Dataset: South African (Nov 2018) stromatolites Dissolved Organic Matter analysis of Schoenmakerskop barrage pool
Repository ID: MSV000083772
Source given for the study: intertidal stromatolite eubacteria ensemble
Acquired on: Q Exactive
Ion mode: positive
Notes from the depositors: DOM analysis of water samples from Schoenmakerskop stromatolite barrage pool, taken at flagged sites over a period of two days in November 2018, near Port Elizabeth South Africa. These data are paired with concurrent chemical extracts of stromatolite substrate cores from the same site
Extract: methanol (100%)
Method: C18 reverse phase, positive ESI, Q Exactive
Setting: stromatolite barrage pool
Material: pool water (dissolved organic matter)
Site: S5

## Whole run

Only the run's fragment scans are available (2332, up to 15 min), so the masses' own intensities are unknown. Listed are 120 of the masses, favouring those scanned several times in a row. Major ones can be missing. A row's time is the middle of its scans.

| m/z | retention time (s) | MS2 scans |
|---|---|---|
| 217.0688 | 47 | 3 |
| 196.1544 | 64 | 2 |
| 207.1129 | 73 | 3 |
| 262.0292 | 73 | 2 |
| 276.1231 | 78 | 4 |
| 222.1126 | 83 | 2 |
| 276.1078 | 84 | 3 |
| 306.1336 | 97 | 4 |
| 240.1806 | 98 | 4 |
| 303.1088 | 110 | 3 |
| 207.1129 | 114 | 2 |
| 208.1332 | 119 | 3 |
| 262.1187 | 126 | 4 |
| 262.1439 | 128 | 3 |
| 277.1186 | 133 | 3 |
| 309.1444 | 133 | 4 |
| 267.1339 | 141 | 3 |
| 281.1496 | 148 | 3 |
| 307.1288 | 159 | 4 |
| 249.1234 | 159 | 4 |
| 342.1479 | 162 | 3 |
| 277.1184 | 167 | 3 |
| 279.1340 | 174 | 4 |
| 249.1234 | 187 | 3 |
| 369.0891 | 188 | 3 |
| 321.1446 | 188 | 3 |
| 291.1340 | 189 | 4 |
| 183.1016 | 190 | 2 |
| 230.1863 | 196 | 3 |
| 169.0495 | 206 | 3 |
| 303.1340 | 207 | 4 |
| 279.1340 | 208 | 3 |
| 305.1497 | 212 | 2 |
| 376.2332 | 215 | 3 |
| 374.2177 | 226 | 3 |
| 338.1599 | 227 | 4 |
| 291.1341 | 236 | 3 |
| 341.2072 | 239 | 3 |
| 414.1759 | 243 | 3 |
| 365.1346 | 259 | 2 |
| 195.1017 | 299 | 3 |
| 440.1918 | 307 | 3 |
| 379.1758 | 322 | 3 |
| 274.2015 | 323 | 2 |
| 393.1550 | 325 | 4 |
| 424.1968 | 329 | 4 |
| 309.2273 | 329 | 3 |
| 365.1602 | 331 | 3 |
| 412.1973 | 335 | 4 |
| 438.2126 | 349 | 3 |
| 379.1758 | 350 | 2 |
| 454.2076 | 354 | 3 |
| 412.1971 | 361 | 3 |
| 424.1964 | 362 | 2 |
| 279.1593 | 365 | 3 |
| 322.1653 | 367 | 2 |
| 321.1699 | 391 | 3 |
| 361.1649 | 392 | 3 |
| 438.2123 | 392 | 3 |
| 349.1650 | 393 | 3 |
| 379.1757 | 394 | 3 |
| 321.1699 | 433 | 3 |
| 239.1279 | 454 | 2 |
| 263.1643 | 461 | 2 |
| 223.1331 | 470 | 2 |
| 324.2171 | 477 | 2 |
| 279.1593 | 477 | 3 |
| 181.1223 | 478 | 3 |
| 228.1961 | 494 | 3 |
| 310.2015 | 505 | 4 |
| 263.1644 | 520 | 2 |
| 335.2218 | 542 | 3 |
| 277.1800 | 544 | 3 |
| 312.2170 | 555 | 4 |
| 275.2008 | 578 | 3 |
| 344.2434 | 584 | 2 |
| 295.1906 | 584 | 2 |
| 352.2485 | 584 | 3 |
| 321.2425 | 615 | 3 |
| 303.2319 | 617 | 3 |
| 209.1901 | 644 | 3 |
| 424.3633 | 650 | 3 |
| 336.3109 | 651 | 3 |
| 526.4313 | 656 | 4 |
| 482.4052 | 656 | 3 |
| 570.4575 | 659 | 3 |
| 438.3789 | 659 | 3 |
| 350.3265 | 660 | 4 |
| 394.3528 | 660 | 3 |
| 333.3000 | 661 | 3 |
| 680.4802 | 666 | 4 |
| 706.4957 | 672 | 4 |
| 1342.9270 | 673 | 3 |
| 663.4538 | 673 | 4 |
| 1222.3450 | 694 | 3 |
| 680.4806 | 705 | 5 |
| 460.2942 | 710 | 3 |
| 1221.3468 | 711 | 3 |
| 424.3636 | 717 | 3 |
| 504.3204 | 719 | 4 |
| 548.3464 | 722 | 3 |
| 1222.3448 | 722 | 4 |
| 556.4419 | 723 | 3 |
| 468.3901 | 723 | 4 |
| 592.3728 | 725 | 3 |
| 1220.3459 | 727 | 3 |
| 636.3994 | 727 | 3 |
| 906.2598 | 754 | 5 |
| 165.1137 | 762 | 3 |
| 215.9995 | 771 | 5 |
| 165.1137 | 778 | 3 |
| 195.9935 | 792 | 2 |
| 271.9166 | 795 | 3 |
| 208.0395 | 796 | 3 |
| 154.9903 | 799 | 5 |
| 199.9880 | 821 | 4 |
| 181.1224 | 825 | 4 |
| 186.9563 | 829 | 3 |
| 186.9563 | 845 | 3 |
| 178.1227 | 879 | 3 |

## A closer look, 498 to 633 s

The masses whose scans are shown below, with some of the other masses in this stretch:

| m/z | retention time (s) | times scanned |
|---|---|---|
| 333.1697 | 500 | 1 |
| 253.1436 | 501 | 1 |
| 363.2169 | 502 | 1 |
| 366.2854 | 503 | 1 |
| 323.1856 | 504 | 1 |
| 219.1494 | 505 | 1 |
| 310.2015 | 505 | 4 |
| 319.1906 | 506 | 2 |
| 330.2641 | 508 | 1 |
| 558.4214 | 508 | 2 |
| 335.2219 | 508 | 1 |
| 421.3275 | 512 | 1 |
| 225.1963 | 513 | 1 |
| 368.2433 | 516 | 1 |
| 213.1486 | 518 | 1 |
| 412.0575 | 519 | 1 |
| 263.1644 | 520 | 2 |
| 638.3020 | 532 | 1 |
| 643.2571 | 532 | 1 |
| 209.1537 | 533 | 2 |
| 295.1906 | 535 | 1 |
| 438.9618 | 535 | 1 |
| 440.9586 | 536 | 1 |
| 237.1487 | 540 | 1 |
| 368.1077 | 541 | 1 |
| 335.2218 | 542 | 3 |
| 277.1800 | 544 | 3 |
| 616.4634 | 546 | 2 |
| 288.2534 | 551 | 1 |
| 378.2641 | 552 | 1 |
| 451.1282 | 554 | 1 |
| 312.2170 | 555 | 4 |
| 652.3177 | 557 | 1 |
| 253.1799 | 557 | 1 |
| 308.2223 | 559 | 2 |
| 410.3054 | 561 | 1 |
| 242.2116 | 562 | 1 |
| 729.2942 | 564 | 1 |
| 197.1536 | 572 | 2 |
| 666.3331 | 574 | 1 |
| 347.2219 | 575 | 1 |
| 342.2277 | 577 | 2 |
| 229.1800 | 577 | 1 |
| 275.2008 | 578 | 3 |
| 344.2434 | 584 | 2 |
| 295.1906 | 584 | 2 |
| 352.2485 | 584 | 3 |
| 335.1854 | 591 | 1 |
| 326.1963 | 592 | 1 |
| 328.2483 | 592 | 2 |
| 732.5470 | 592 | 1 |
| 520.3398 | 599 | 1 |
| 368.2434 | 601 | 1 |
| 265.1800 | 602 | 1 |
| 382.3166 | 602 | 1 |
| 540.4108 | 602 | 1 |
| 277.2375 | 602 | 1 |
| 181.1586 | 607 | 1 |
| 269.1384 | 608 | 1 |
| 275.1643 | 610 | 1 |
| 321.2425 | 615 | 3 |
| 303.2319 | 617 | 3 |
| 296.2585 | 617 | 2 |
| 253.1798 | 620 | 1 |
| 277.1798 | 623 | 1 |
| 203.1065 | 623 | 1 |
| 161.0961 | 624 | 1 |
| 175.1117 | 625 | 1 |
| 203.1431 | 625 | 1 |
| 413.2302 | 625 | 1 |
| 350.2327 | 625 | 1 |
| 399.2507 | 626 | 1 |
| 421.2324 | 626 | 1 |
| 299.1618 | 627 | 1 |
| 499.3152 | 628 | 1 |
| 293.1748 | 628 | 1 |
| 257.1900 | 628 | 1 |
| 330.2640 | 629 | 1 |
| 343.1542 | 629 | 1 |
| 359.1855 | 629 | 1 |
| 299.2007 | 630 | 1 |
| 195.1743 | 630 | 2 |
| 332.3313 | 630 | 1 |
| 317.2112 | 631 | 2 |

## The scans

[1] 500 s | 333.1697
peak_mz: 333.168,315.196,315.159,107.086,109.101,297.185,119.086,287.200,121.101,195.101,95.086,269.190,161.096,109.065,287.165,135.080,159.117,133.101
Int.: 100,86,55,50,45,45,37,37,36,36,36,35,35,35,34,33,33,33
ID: Ion formula C19H25O5+; adduct and structure open. Estimated probability 1.00.
Assigned peaks:
  333.168 = precursor
  315.159 = C19H23O4+ (loss of H2O)
  287.165 = C18H23O3+ (loss of CH2O2)
  195.101 = C11H15O3+
  161.096 = C11H13O+
  159.117 = C12H15+
  135.080 = C9H11O+
  133.101 = C10H13+
  119.086 = C9H11+
  109.101 = C8H13+
  109.065 = C7H9O+
  107.086 = C8H11+
  95.086 = C7H11+

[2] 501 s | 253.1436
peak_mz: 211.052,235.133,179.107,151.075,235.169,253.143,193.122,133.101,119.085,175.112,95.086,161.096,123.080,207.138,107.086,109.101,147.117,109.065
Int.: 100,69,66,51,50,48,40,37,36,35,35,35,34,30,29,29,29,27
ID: Ion formula C14H21O4+; adduct and structure open. Estimated probability 1.00.
Assigned peaks:
  253.143 = precursor
  235.133 = C14H19O3+ (loss of H2O)
  207.138 = C13H19O2+ (loss of CH2O2)
  193.122 = C12H17O2+ (loss of C2H4O2)
  179.107 = C11H15O2+ (loss of C3H6O2)
  175.112 = C12H15O+ (loss of C2H6O3)
  161.096 = C11H13O+ (loss of C3H8O3)
  151.075 = C9H11O2+
  147.117 = C11H15+
  133.101 = C10H13+
  123.080 = C8H11O+
  119.085 = C9H11+
  109.101 = C8H13+
  109.065 = C7H9O+
  107.086 = C8H11+
  95.086 = C7H11+

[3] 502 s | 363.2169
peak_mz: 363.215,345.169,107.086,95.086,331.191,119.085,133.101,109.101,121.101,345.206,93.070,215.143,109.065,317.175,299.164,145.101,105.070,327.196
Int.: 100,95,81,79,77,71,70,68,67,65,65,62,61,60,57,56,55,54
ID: Ion formula C21H31O5+; adduct and structure open. Estimated probability 0.99.
Assigned peaks:
  363.215 = precursor
  345.206 = C21H29O4+ (loss of H2O)
  331.191 = C20H27O4+ (loss of CH4O)
  327.196 = C21H27O3+ (loss of 2 H2O)
  317.175 = C19H25O4+ (loss of C2H6O)
  299.164 = C19H23O3+
  215.143 = C15H19O+
  145.101 = C11H13+
  133.101 = C10H13+
  119.085 = C9H11+
  109.101 = C8H13+
  109.065 = C7H9O+
  107.086 = C8H11+
  105.070 = C8H9+
  95.086 = C7H11+
  93.070 = C7H9+

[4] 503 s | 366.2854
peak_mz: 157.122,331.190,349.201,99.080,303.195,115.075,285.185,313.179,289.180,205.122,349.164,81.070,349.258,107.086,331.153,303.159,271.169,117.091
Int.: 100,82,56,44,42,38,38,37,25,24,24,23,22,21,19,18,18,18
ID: Likely formula C18H36O6 ([M+NH4]+, ion C18H40NO6+). Estimated probability 0.83.
Assigned peaks:
  349.258 = C18H37O6+ (loss of NH3)
  157.122 = C9H17O2+
  117.091 = C6H13O2+
  115.075 = C6H11O2+
  107.086 = C8H11+
  99.080 = C6H11O+
  81.070 = C6H9+

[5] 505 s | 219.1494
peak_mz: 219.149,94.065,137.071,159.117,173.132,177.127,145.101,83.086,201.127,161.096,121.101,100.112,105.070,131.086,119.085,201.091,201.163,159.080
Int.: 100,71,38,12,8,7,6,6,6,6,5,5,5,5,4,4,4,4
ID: [M+H]+ of C13H18N2O, probably 1-cyclohexyl-3-phenylurea, O=C(Nc1ccccc1)NC1CCCCC1. Estimated probability 0.77.
Assigned peaks:
  219.149 = precursor
  177.127 = C12H17O+ (loss of CH2N2)
  161.096 = C11H13O+ (loss of C2H6N2)
  159.117 = C12H15+ (loss of CH4N2O)
  159.080 = C11H11O+ (loss of C2H8N2)
  145.101 = C11H13+ (loss of C2H6N2O)
  137.071 = C7H9N2O+ (loss of C6H10)
  131.086 = C10H11+ (loss of C3H8N2O)
  119.085 = C9H11+
  105.070 = C8H9+
  100.112 = C6H14N+
  94.065 = C6H8N+
  83.086 = C6H11+
Chance of each structure for C13H18N2O [M+H]+:
  1-cyclohexyl-3-phenylurea, O=C(Nc1ccccc1)NC1CCCCC1, p=0.77
  other, p=0.23

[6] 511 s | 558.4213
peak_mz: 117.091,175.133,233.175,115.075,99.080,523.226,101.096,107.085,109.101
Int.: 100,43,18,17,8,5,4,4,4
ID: [M+NH4]+ of C27H56O10; best candidate, uncertain: PPG (9), CC(O)COC(C)COC(C)COC(C)COC(C)COC(C)COC(C)COC(C)COC(C)CO. Estimated probability 0.64.
Assigned peaks:
  233.175 = C12H25O4+
  175.133 = C9H19O3+
  117.091 = C6H13O2+
  115.075 = C6H11O2+
  109.101 = C8H13+
  107.085 = C8H11+
  101.096 = C6H13O+
  99.080 = C6H11O+
Chance of each structure for C27H56O10 [M+NH4]+:
  PPG (9), CC(O)COC(C)COC(C)COC(C)COC(C)COC(C)COC(C)COC(C)COC(C)CO, p=0.64
  other, p=0.36

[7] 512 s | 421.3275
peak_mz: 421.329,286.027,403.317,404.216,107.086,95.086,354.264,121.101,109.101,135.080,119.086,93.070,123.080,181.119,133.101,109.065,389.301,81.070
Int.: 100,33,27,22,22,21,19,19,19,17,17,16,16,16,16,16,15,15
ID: Best ion formula, uncertain: C21H45N2O6+. This scan alone may not settle the call. Estimated probability 0.73.
Assigned peaks:
  421.329 = precursor
  403.317 = C21H43N2O5+ (loss of H2O)
  389.301 = C20H41N2O5+ (loss of CH4O)
  354.264 = C20H36NO4+
  181.119 = C6H17N2O4+
  135.080 = C9H11O+
  133.101 = C10H13+
  123.080 = C8H11O+
  119.086 = C9H11+
  109.101 = C8H13+
  109.065 = C7H9O+
  107.086 = C8H11+
  95.086 = C7H11+
  93.070 = C7H9+
  81.070 = C6H9+

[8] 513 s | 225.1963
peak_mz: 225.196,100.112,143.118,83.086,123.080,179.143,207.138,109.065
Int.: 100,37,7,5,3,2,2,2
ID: [M+H]+ of C13H24N2O, probably Dicyclohexylurea, O=C(NC1CCCCC1)NC1CCCCC1. Estimated probability 0.71.
Assigned peaks:
  225.196 = precursor
  179.143 = C12H19O+ (loss of CH6N2)
  143.118 = C7H15N2O+ (piece *NC(=O)NC1CCCCC1)
  123.080 = C8H11O+
  109.065 = C7H9O+
  100.112 = C6H14N+ (piece *NC1CCCCC1)
  83.086 = C6H11+ (piece *C1CCCCC1)
Chance of each structure for C13H24N2O [M+H]+:
  Dicyclohexylurea, O=C(NC1CCCCC1)NC1CCCCC1, p=0.71
  other, p=0.29

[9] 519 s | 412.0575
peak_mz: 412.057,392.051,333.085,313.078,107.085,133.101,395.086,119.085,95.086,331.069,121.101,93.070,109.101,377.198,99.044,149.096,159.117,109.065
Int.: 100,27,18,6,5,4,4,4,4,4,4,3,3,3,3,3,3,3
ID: [M+H]+ of C17H12F3N3O4S; a weak lead is Carboxylic acid celecoxib, NS(=O)(=O)c1ccc(-n2nc(C(F)(F)F)cc2-c2ccc(C(=O)O)cc2)cc1 or something close to it. Estimated probability 0.52.
Assigned peaks:
  412.057 = precursor
  392.051 = C17H12F2N3O4S+ (loss of HF)
  333.085 = C17H12F3N2O2+ (loss of HNO2S)
  331.069 = C17H10F3N2O2+ (loss of H3NO2S)
  119.085 = C9H11+
  109.065 = C7H9O+
  107.085 = C8H11+
  99.044 = C5H7O2+
  95.086 = C7H11+
  93.070 = C7H9+
Chance of each structure for C17H12F3N3O4S [M+H]+:
  Carboxylic acid celecoxib, NS(=O)(=O)c1ccc(-n2nc(C(F)(F)F)cc2-c2ccc(C(=O)O)cc2)cc1, p=0.42
  other, p=0.58

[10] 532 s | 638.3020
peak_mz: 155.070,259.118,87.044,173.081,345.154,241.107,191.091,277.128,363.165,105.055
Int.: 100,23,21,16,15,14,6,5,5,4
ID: [M+NH4]+ of C28H44O15, probably CC(O)CC(=O)OC(C)CC(=O)OC(C)CC(=O)OC(C)CC(=O)OC(C)CC(=O)OC(C)CC(=O)OC(C)CC(=O)O. Estimated probability 0.75. Likely class: Carboxylic acids and derivatives.
Assigned peaks:
  363.165 = C16H27O9+
  345.154 = C16H25O8+
  277.128 = C12H21O7+
  259.118 = C12H19O6+
  241.107 = C12H17O5+
  191.091 = C8H15O5+
  173.081 = C8H13O4+
  155.070 = C8H11O3+
  105.055 = C4H9O3+
  87.044 = C4H7O2+
Chance of each structure for C28H44O15 [M+NH4]+:
  CC(O)CC(=O)OC(C)CC(=O)OC(C)CC(=O)OC(C)CC(=O)OC(C)CC(=O)OC(C)CC(=O)OC(C)CC(=O)O, p=0.75
  other, p=0.25

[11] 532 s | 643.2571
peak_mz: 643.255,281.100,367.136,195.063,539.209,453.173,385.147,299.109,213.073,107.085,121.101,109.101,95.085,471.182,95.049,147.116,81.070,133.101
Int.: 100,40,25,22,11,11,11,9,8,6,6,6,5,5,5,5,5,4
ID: Elutes with scan 10, and the two masses fit one molecule, C28H44O15, as [M+NH4]+ there and [M+Na]+ here. So this ion is probably C28H44NaO15+.
Assigned peaks:
  643.255 = precursor
  539.209 = C24H36NaO12+
  471.182 = C20H32NaO11+
  453.173 = C20H30NaO10+
  385.147 = C16H26NaO9+
  367.136 = C16H24NaO8+
  281.100 = C12H18NaO6+
  213.073 = C8H14NaO5+
  195.063 = C8H12NaO4+
  147.116 = C11H15+
  133.101 = C10H13+
  109.101 = C8H13+
  107.085 = C8H11+
  95.085 = C7H11+
  95.049 = C6H7O+
  81.070 = C6H9+
Chance of each structure for C28H44O15 [M+Na]+:
  CC(O)CC(=O)OC(C)CC(=O)OC(C)CC(=O)OC(C)CC(=O)OC(C)CC(=O)OC(C)CC(=O)OC(C)CC(=O)O, p=0.43
  other, p=0.57

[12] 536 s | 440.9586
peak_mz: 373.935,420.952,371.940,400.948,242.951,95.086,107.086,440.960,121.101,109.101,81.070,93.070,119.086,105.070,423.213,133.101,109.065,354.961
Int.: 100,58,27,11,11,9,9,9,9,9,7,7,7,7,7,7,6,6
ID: Mass differences fit HF to 420.952. By mass alone: 133.101 C10H13+, 119.086 C9H11+, 109.101 C8H13+, 109.065 C7H9O+, 107.086 C8H11+, 105.070 C8H9+, 95.086 C7H11+, 93.070 C7H9+, 81.070 C6H9+.

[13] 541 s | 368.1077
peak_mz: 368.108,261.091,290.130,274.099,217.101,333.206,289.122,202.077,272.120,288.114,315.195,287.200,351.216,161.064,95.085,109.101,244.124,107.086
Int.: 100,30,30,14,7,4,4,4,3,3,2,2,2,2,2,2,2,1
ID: [M+H]+ of C16H18FN3O4S; a weak lead is CC(C)c1nc(N(C)S(C)(=O)=O)nc(-c2ccc(F)cc2)c1C(=O)O or something close to it. Estimated probability 0.51.
Assigned peaks:
  368.108 = precursor
  290.130 = C15H17FN3O2+ (loss of CH2O2S)
  289.122 = C15H16FN3O2+•
  288.114 = C15H15FN3O2+ (loss of CH4O2S)
  274.099 = C14H13FN3O2+ (loss of C2H6O2S)
  272.120 = C15H15FN3O+ (loss of CH4O3S)
  261.091 = C10H17N2O4S+
  244.124 = C14H15FN3+
  202.077 = C11H9FN3+
  161.064 = C7H13O2S+
  109.101 = C8H13+
  107.086 = C8H11+
  95.085 = C7H11+
Chance of each structure for C16H18FN3O4S [M+H]+:
  CC(C)c1nc(N(C)S(C)(=O)=O)nc(-c2ccc(F)cc2)c1C(=O)O, p=0.28
  other, p=0.72

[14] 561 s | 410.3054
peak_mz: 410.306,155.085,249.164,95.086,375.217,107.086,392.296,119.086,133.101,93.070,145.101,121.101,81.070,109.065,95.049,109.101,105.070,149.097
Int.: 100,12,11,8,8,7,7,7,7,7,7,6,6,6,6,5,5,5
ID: Best ion formula, uncertain: C27H40NO2+. This scan alone may not settle the call. Estimated probability 0.87.
Assigned peaks:
  410.306 = precursor
  392.296 = C27H38NO+ (loss of H2O)
  249.164 = C19H21+
  155.085 = C12H11+
  149.097 = C10H13O+
  145.101 = C11H13+
  133.101 = C10H13+
  119.086 = C9H11+
  109.101 = C8H13+
  109.065 = C7H9O+
  107.086 = C8H11+
  105.070 = C8H9+
  95.086 = C7H11+
  95.049 = C6H7O+
  93.070 = C7H9+
  81.070 = C6H9+

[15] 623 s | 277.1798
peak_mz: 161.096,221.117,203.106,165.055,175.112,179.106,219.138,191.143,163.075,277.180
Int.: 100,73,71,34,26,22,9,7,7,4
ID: Ion formula C17H25O3+; adduct and structure open. Estimated probability 1.00.
Assigned peaks:
  277.180 = precursor
  221.117 = C13H17O3+ (loss of C4H8)
  219.138 = C14H19O2+ (loss of C3H6O)
  203.106 = C13H15O2+ (loss of C4H10O)
  191.143 = C13H19O+ (loss of C4H6O2)
  179.106 = C11H15O2+ (loss of C6H10O)
  175.112 = C12H15O+
  165.055 = C9H9O3+
  163.075 = C10H11O2+
  161.096 = C11H13O+
Chance of each structure for C17H24O3 [M+H]+:
  CC(C)(C)C1=CC(=CC(=O)CO)C=C(C(C)(C)C)C1=O, p=0.10
  other, p=0.90

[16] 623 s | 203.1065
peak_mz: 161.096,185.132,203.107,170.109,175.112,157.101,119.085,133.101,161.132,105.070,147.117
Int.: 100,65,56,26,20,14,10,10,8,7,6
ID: Ion formula C13H15O2+; adduct and structure open. Estimated probability 1.00.
Assigned peaks:
  203.107 = precursor
  175.112 = C12H15O+ (loss of CO)
  161.096 = C11H13O+ (loss of C2H2O)
  157.101 = C12H13+ (loss of CH2O2)
  147.117 = C11H15+ (loss of C2O2)
  133.101 = C10H13+ (loss of C3H2O2)
  119.085 = C9H11+ (loss of C4H4O2)
  105.070 = C8H9+ (loss of C5H6O2)

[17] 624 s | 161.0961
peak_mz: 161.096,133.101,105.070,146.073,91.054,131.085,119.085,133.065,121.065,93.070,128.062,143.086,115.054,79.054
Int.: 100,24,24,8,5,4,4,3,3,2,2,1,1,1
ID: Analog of 4-Phenyl-3-buten-2-one (CC(=O)C=Cc1ccccc1); mass difference +14.0157, +CH2. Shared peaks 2, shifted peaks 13. Likely C11H12O, observed as [M+H]+. Likely change: one more CH2 (methylated form or homolog). The formula is firmer than the structure.
Assigned peaks:
  161.096 = precursor
  146.073 = C10H10O+•
  143.086 = C11H11+ (loss of H2O)
  133.101 = C10H13+ (loss of CO)
  131.085 = C10H11+ (loss of CH2O)
  121.065 = C8H9O+ (loss of C3H4)
  119.085 = C9H11+ (loss of C2H2O)
  115.054 = C9H7+ (loss of C2H6O)
  105.070 = C8H9+ (loss of C3H4O)
  93.070 = C7H9+ (loss of C4H4O)
  91.054 = C7H7+ (loss of C4H6O)
  79.054 = C6H7+ (loss of C5H6O)

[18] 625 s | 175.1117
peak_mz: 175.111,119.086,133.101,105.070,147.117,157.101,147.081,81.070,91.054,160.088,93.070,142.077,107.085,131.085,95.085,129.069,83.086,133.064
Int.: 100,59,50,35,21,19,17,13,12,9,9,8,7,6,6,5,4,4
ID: Ion formula C12H15O+; adduct and structure open. Estimated probability 1.00.
Assigned peaks:
  175.111 = precursor
  160.088 = C11H12O+•
  157.101 = C12H13+ (loss of H2O)
  147.117 = C11H15+ (loss of CO)
  147.081 = C10H11O+ (loss of C2H4)
  142.077 = C11H10+•
  133.101 = C10H13+ (loss of C2H2O)
  133.064 = C9H9O+ (loss of C3H6)
  131.085 = C10H11+ (loss of C2H4O)
  129.069 = C10H9+ (loss of C2H6O)
  119.086 = C9H11+ (loss of C3H4O)
  107.085 = C8H11+ (loss of C4H4O)
  105.070 = C8H9+ (loss of C4H6O)
  95.085 = C7H11+ (loss of C5H4O)
  93.070 = C7H9+ (loss of C5H6O)
  91.054 = C7H7+ (loss of C5H8O)
  83.086 = C6H11+ (loss of C6H4O)
  81.070 = C6H9+ (loss of C6H6O)

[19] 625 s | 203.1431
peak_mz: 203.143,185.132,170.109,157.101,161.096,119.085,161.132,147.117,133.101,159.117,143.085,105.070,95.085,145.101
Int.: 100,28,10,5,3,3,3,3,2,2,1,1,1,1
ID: Ion formula C14H19O+; adduct and structure open. Estimated probability 1.00.
Assigned peaks:
  203.143 = precursor
  185.132 = C14H17+ (loss of H2O)
  170.109 = C13H14+•
  161.132 = C12H17+ (loss of C2H2O)
  161.096 = C11H13O+ (loss of C3H6)
  159.117 = C12H15+ (loss of C2H4O)
  157.101 = C12H13+ (loss of C2H6O)
  147.117 = C11H15+ (loss of C3H4O)
  145.101 = C11H13+ (loss of C3H6O)
  143.085 = C11H11+ (loss of C3H8O)
  133.101 = C10H13+ (loss of C4H6O)
  119.085 = C9H11+ (loss of C5H8O)
  105.070 = C8H9+ (loss of C6H10O)
  95.085 = C7H11+

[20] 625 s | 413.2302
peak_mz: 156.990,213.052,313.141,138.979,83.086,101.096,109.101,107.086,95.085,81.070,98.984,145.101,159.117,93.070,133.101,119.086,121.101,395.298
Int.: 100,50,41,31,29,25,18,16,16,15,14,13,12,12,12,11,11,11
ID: Likely formula C18H37O8P ([M+H]+, ion C18H38O8P+). Estimated probability 0.90.
Assigned peaks:
  313.141 = C12H26O7P+
  213.052 = C6H14O6P+
  159.117 = C12H15+
  156.990 = C2H6O6P+
  145.101 = C11H13+
  138.979 = C2H4O5P+
  133.101 = C10H13+
  119.086 = C9H11+
  109.101 = C8H13+
  107.086 = C8H11+
  101.096 = C6H13O+
  98.984 = H4O4P+
  95.085 = C7H11+
  93.070 = C7H9+
  83.086 = C6H11+
  81.070 = C6H9+
Chance of each structure for C18H37O8P [M+H]+:
  CCCCOCCOP(=O)(OCCOCCCC)OCC(=O)OCCCC (in silico), p=0.17
  other, p=0.83

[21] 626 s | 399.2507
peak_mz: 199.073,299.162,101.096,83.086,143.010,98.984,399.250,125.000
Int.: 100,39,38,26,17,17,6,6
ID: [M+H]+, C18H39O7P, CCCCOCCOP(=O)(OCCOCCCC)OCCOCCCC, Tri(butoxyethyl)phosphate [level 2].
Assigned peaks:
  399.250 = precursor
  299.162 = C12H28O6P+ (piece *OP(=O)(OCCOCCCC)OCCOCCCC)
  199.073 = C6H16O5P+
  143.010 = C2H8O5P+
  125.000 = C2H6O4P+
  101.096 = C6H13O+ (piece *CCOCCCC)
  98.984 = H4O4P+
  83.086 = C6H11+

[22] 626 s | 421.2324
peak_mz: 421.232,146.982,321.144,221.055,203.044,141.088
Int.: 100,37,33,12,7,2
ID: Comes out with scan 21, and the two masses fit one molecule, C18H39O7P, as [M+H]+ there and [M+Na]+ here. So this ion is probably C18H39NaO7P+.
Assigned peaks:
  421.232 = precursor
  321.144 = C12H27NaO6P+
  221.055 = C6H15NaO5P+
  203.044 = C6H13NaO4P+
  146.982 = C2H5NaO4P+
  141.088 = C6H14NaO2+
Chance of each structure for C18H39O7P [M+Na]+:
  Tri(butoxyethyl)phosphate, CCCCOCCOP(=O)(OCCOCCCC)OCCOCCCC, p=0.17
  other, p=0.83

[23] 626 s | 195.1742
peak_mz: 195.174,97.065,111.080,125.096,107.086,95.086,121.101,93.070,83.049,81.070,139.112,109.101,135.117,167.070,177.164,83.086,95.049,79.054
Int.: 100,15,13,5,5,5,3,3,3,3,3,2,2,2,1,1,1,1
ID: Ion formula C13H23O+; adduct and structure open. Estimated probability 1.00.
Assigned peaks:
  195.174 = precursor
  177.164 = C13H21+ (loss of H2O)
  139.112 = C9H15O+ (loss of C4H8)
  135.117 = C10H15+ (loss of C3H8O)
  125.096 = C8H13O+ (loss of C5H10)
  111.080 = C7H11O+ (loss of C6H12)
  109.101 = C8H13+ (loss of C5H10O)
  107.086 = C8H11+ (loss of C5H12O)
  97.065 = C6H9O+ (loss of C7H14)
  95.086 = C7H11+
  95.049 = C6H7O+
  93.070 = C7H9+
  83.086 = C6H11+
  83.049 = C5H7O+
  81.070 = C6H9+
  79.054 = C6H7+

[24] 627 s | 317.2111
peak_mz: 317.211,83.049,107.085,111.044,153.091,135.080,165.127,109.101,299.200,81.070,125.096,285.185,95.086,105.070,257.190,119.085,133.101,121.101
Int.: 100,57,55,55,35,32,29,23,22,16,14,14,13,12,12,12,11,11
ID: Ion formula C20H29O3+; adduct and structure open. Estimated probability 1.00.
Assigned peaks:
  317.211 = precursor
  299.200 = C20H27O2+ (loss of H2O)
  285.185 = C19H25O2+ (loss of CH4O)
  257.190 = C18H25O+ (loss of C2H4O2)
  165.127 = C11H17O+
  153.091 = C9H13O2+
  135.080 = C9H11O+
  133.101 = C10H13+
  125.096 = C8H13O+
  119.085 = C9H11+
  111.044 = C6H7O2+
  109.101 = C8H13+
  107.085 = C8H11+
  105.070 = C8H9+
  95.086 = C7H11+
  83.049 = C5H7O+
  81.070 = C6H9+

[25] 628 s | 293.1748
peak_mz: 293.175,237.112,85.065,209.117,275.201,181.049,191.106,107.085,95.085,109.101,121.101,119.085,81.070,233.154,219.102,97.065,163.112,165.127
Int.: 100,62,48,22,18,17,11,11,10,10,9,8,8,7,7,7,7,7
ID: Ion formula C17H25O4+; adduct and structure open. Estimated probability 1.00.
Assigned peaks:
  293.175 = precursor
  237.112 = C13H17O4+ (loss of C4H8)
  233.154 = C15H21O2+ (loss of C2H4O2)
  219.102 = C13H15O3+ (loss of C4H10O)
  209.117 = C12H17O3+ (loss of C5H8O)
  191.106 = C12H15O2+
  181.049 = C9H9O4+
  165.127 = C11H17O+
  163.112 = C11H15O+
  119.085 = C9H11+
  109.101 = C8H13+
  107.085 = C8H11+
  97.065 = C6H9O+
  95.085 = C7H11+
  85.065 = C5H9O+
  81.070 = C6H9+

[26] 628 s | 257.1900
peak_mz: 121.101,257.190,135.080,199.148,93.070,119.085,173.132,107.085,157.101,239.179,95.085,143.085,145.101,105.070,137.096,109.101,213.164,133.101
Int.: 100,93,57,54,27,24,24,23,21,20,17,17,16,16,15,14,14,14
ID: Ion formula C18H25O+; adduct and structure open. Estimated probability 1.00.
Assigned peaks:
  257.190 = precursor
  239.179 = C18H23+ (loss of H2O)
  213.164 = C16H21+ (loss of C2H4O)
  199.148 = C15H19+ (loss of C3H6O)
  173.132 = C13H17+ (loss of C5H8O)
  157.101 = C12H13+
  145.101 = C11H13+
  143.085 = C11H11+
  137.096 = C9H13O+
  135.080 = C9H11O+
  133.101 = C10H13+
  119.085 = C9H11+
  109.101 = C8H13+
  107.085 = C8H11+
  105.070 = C8H9+
  95.085 = C7H11+
  93.070 = C7H9+

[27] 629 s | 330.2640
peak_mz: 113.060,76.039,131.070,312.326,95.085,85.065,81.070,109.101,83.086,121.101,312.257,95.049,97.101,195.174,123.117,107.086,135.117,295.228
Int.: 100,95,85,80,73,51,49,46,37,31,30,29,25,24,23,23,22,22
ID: Ion formula C18H36NO4+; adduct and structure open. Estimated probability 1.00.
Assigned peaks:
  195.174 = C13H23O+
  135.117 = C10H15+
  131.070 = C6H11O3+
  123.117 = C9H15+
  113.060 = C6H9O2+
  109.101 = C8H13+
  107.086 = C8H11+
  97.101 = C7H13+
  95.085 = C7H11+
  95.049 = C6H7O+
  85.065 = C5H9O+
  83.086 = C6H11+
  81.070 = C6H9+
  76.039 = C2H6NO2+

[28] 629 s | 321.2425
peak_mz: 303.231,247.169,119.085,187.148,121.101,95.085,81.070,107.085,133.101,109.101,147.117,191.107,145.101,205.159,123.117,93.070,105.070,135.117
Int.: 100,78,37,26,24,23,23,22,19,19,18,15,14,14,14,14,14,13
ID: Likely formula C20H32O3 ([M+H]+, ion C20H33O3+). Estimated probability 0.91. Likely class: Prenol lipids.
Assigned peaks:
  303.231 = C20H31O2+ (loss of H2O)
  247.169 = C16H23O2+ (loss of C4H10O)
  205.159 = C14H21O+
  191.107 = C12H15O2+
  187.148 = C14H19+
  147.117 = C11H15+
  145.101 = C11H13+
  135.117 = C10H15+
  133.101 = C10H13+
  123.117 = C9H15+
  119.085 = C9H11+
  109.101 = C8H13+
  107.085 = C8H11+
  105.070 = C8H9+
  95.085 = C7H11+
  93.070 = C7H9+
  81.070 = C6H9+

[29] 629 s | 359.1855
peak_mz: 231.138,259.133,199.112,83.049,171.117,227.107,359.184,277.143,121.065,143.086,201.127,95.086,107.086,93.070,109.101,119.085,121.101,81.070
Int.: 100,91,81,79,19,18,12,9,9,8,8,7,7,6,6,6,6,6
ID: Ion formula C21H27O5+; adduct and structure open. Estimated probability 1.00.
Assigned peaks:
  359.184 = precursor
  277.143 = C16H21O4+ (loss of C5H6O)
  259.133 = C16H19O3+
  231.138 = C15H19O2+
  227.107 = C15H15O2+
  201.127 = C14H17O+
  199.112 = C14H15O+
  171.117 = C13H15+
  143.086 = C11H11+
  121.065 = C8H9O+
  119.085 = C9H11+
  109.101 = C8H13+
  107.086 = C8H11+
  95.086 = C7H11+
  93.070 = C7H9+
  83.049 = C5H7O+
  81.070 = C6H9+

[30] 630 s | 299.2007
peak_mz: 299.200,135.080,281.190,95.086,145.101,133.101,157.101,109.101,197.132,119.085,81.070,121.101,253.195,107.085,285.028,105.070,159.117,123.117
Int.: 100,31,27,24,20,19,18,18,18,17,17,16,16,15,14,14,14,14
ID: Ion formula C20H27O2+; adduct and structure open. Estimated probability 1.00.
Assigned peaks:
  299.200 = precursor
  281.190 = C20H25O+ (loss of H2O)
  253.195 = C19H25+ (loss of CH2O2)
  197.132 = C15H17+
  159.117 = C12H15+
  157.101 = C12H13+
  145.101 = C11H13+
  135.080 = C9H11O+
  133.101 = C10H13+
  123.117 = C9H15+
  119.085 = C9H11+
  109.101 = C8H13+
  107.085 = C8H11+
  105.070 = C8H9+
  95.086 = C7H11+
  81.070 = C6H9+

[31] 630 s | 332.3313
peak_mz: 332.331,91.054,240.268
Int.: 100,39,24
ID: Ion formula C23H42N+; adduct and structure open. Estimated probability 1.00. Likely class: Benzene and substituted derivatives.
Assigned peaks:
  332.331 = precursor
  240.268 = C16H34N+ (loss of C7H8)
  91.054 = C7H7+

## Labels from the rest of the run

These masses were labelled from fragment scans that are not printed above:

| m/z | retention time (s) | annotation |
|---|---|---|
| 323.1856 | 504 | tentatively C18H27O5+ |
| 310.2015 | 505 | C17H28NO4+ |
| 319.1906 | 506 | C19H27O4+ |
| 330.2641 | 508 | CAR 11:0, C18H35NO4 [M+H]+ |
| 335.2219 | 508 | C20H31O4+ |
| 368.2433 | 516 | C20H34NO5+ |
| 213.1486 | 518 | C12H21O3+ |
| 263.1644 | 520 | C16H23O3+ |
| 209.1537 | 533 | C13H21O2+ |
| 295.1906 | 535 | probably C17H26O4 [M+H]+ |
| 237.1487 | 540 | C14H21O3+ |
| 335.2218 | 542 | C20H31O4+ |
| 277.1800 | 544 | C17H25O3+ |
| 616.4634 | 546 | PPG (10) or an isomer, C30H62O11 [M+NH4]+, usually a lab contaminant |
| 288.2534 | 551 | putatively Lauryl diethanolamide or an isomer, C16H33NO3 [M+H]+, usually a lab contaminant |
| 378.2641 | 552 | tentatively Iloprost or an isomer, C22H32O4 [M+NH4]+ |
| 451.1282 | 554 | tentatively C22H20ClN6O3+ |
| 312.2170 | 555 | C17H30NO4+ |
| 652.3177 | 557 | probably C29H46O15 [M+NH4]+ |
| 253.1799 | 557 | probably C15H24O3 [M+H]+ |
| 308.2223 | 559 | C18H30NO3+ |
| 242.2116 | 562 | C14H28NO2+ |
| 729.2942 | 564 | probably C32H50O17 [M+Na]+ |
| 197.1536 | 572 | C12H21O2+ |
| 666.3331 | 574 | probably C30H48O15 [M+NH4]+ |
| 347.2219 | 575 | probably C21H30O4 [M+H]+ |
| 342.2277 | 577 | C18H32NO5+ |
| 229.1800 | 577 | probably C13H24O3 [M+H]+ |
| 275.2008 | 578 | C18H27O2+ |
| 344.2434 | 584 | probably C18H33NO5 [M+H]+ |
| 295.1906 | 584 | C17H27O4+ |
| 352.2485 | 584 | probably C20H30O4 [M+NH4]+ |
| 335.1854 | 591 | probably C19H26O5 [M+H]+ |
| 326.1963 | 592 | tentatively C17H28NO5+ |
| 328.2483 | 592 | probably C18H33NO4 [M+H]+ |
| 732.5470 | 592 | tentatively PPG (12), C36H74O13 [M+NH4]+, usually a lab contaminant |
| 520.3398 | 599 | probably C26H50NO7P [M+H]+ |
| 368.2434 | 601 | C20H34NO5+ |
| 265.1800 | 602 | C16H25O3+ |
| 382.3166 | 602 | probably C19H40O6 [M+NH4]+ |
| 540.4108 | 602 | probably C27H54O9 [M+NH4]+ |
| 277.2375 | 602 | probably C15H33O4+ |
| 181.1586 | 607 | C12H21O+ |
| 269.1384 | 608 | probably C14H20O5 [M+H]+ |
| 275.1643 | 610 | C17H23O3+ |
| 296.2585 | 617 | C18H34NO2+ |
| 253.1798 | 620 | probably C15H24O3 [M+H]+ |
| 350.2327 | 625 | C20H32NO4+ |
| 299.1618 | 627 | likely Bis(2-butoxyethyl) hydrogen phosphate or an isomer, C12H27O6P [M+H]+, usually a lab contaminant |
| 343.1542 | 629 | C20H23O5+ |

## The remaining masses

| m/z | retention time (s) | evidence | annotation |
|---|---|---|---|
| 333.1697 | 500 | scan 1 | C19H25O5+ |
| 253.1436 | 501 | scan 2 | C14H21O4+ |
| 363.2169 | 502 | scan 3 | C21H31O5+ |
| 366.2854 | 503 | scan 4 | probably C18H36O6 [M+NH4]+ |
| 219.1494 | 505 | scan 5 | likely 1-cyclohexyl-3-phenylurea, C13H18N2O [M+H]+ |
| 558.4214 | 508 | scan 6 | tentatively PPG (9), C27H56O10 [M+NH4]+, usually a lab contaminant |
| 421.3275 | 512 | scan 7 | tentatively C21H45N2O6+ |
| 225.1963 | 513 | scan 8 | likely Dicyclohexylurea, C13H24N2O [M+H]+, usually a lab contaminant |
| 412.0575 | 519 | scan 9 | tentatively Carboxylic acid celecoxib or an isomer, C17H12F3N3O4S [M+H]+ |
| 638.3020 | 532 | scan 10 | likely CC(O)CC(=O)OC(C)CC(=O)OC(C)CC(=O)OC(C)CC(=O)OC(C)CC(=O)OC(C)CC(=O)OC(C)CC(=O)O, C28H44O15 [M+NH4]+, usually a lab contaminant |
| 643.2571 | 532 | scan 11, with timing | probably [M+Na]+ of the molecule that gives 638.3020 (C28H44O15), usually a lab contaminant |
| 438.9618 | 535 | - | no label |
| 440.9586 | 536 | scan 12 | no label |
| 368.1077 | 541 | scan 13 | tentatively CC(C)c1nc(N(C)S(C)(=O)=O)nc(-c2ccc(F)cc2)c1C(=O)O or an isomer, C16H18FN3O4S [M+H]+ |
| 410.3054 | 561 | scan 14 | tentatively C27H40NO2+ |
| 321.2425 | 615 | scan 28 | probably C20H32O3 [M+H]+ |
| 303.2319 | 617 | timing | probably [M+H-H2O]+ of the molecule that gives 321.2425 (C20H32O3) |
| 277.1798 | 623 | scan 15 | C17H25O3+ |
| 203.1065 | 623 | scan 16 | C13H15O2+ |
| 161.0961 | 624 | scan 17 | probably C11H12O [M+H]+ |
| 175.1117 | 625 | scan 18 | C12H15O+ |
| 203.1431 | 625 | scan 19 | C14H19O+ |
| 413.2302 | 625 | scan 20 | probably C18H37O8P [M+H]+ |
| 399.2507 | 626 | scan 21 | putatively Tri(butoxyethyl)phosphate, C18H39O7P [M+H]+, usually a lab contaminant |
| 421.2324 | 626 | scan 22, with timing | probably [M+Na]+ of the molecule that gives 399.2507 (putatively Tri(butoxyethyl)phosphate), usually a lab contaminant |
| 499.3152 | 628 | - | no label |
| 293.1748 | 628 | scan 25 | C17H25O4+ |
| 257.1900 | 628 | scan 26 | C18H25O+ |
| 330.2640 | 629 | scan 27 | C18H36NO4+ |
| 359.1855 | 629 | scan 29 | C21H27O5+ |
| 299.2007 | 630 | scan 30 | C20H27O2+ |
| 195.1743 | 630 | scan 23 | C13H23O+ |
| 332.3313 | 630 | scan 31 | C23H42N+ |
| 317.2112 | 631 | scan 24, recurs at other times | C20H29O3+ (perhaps background, or a peak's tail) |

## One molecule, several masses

- At 532 s, 2 masses probably come from one molecule, likely CC(O)CC(=O)OC(C)CC(=O)OC(C)CC(=O)OC(C)CC(=O)OC(C)CC(=O)OC(C)CC(=O)OC(C)CC(=O)O (C28H44O15), usually a lab contaminant: 638.3020 [M+NH4]+ and 643.2571 [M+Na]+.
- At 615 s, 2 masses probably come from one molecule, C20H32O3: 321.2425 [M+H]+ and 303.2319 [M+H-H2O]+.
- At 626 s, 2 masses probably come from one molecule, putatively Tri(butoxyethyl)phosphate (C18H39O7P), usually a lab contaminant: 399.2507 [M+H]+ and 421.2324 [M+Na]+.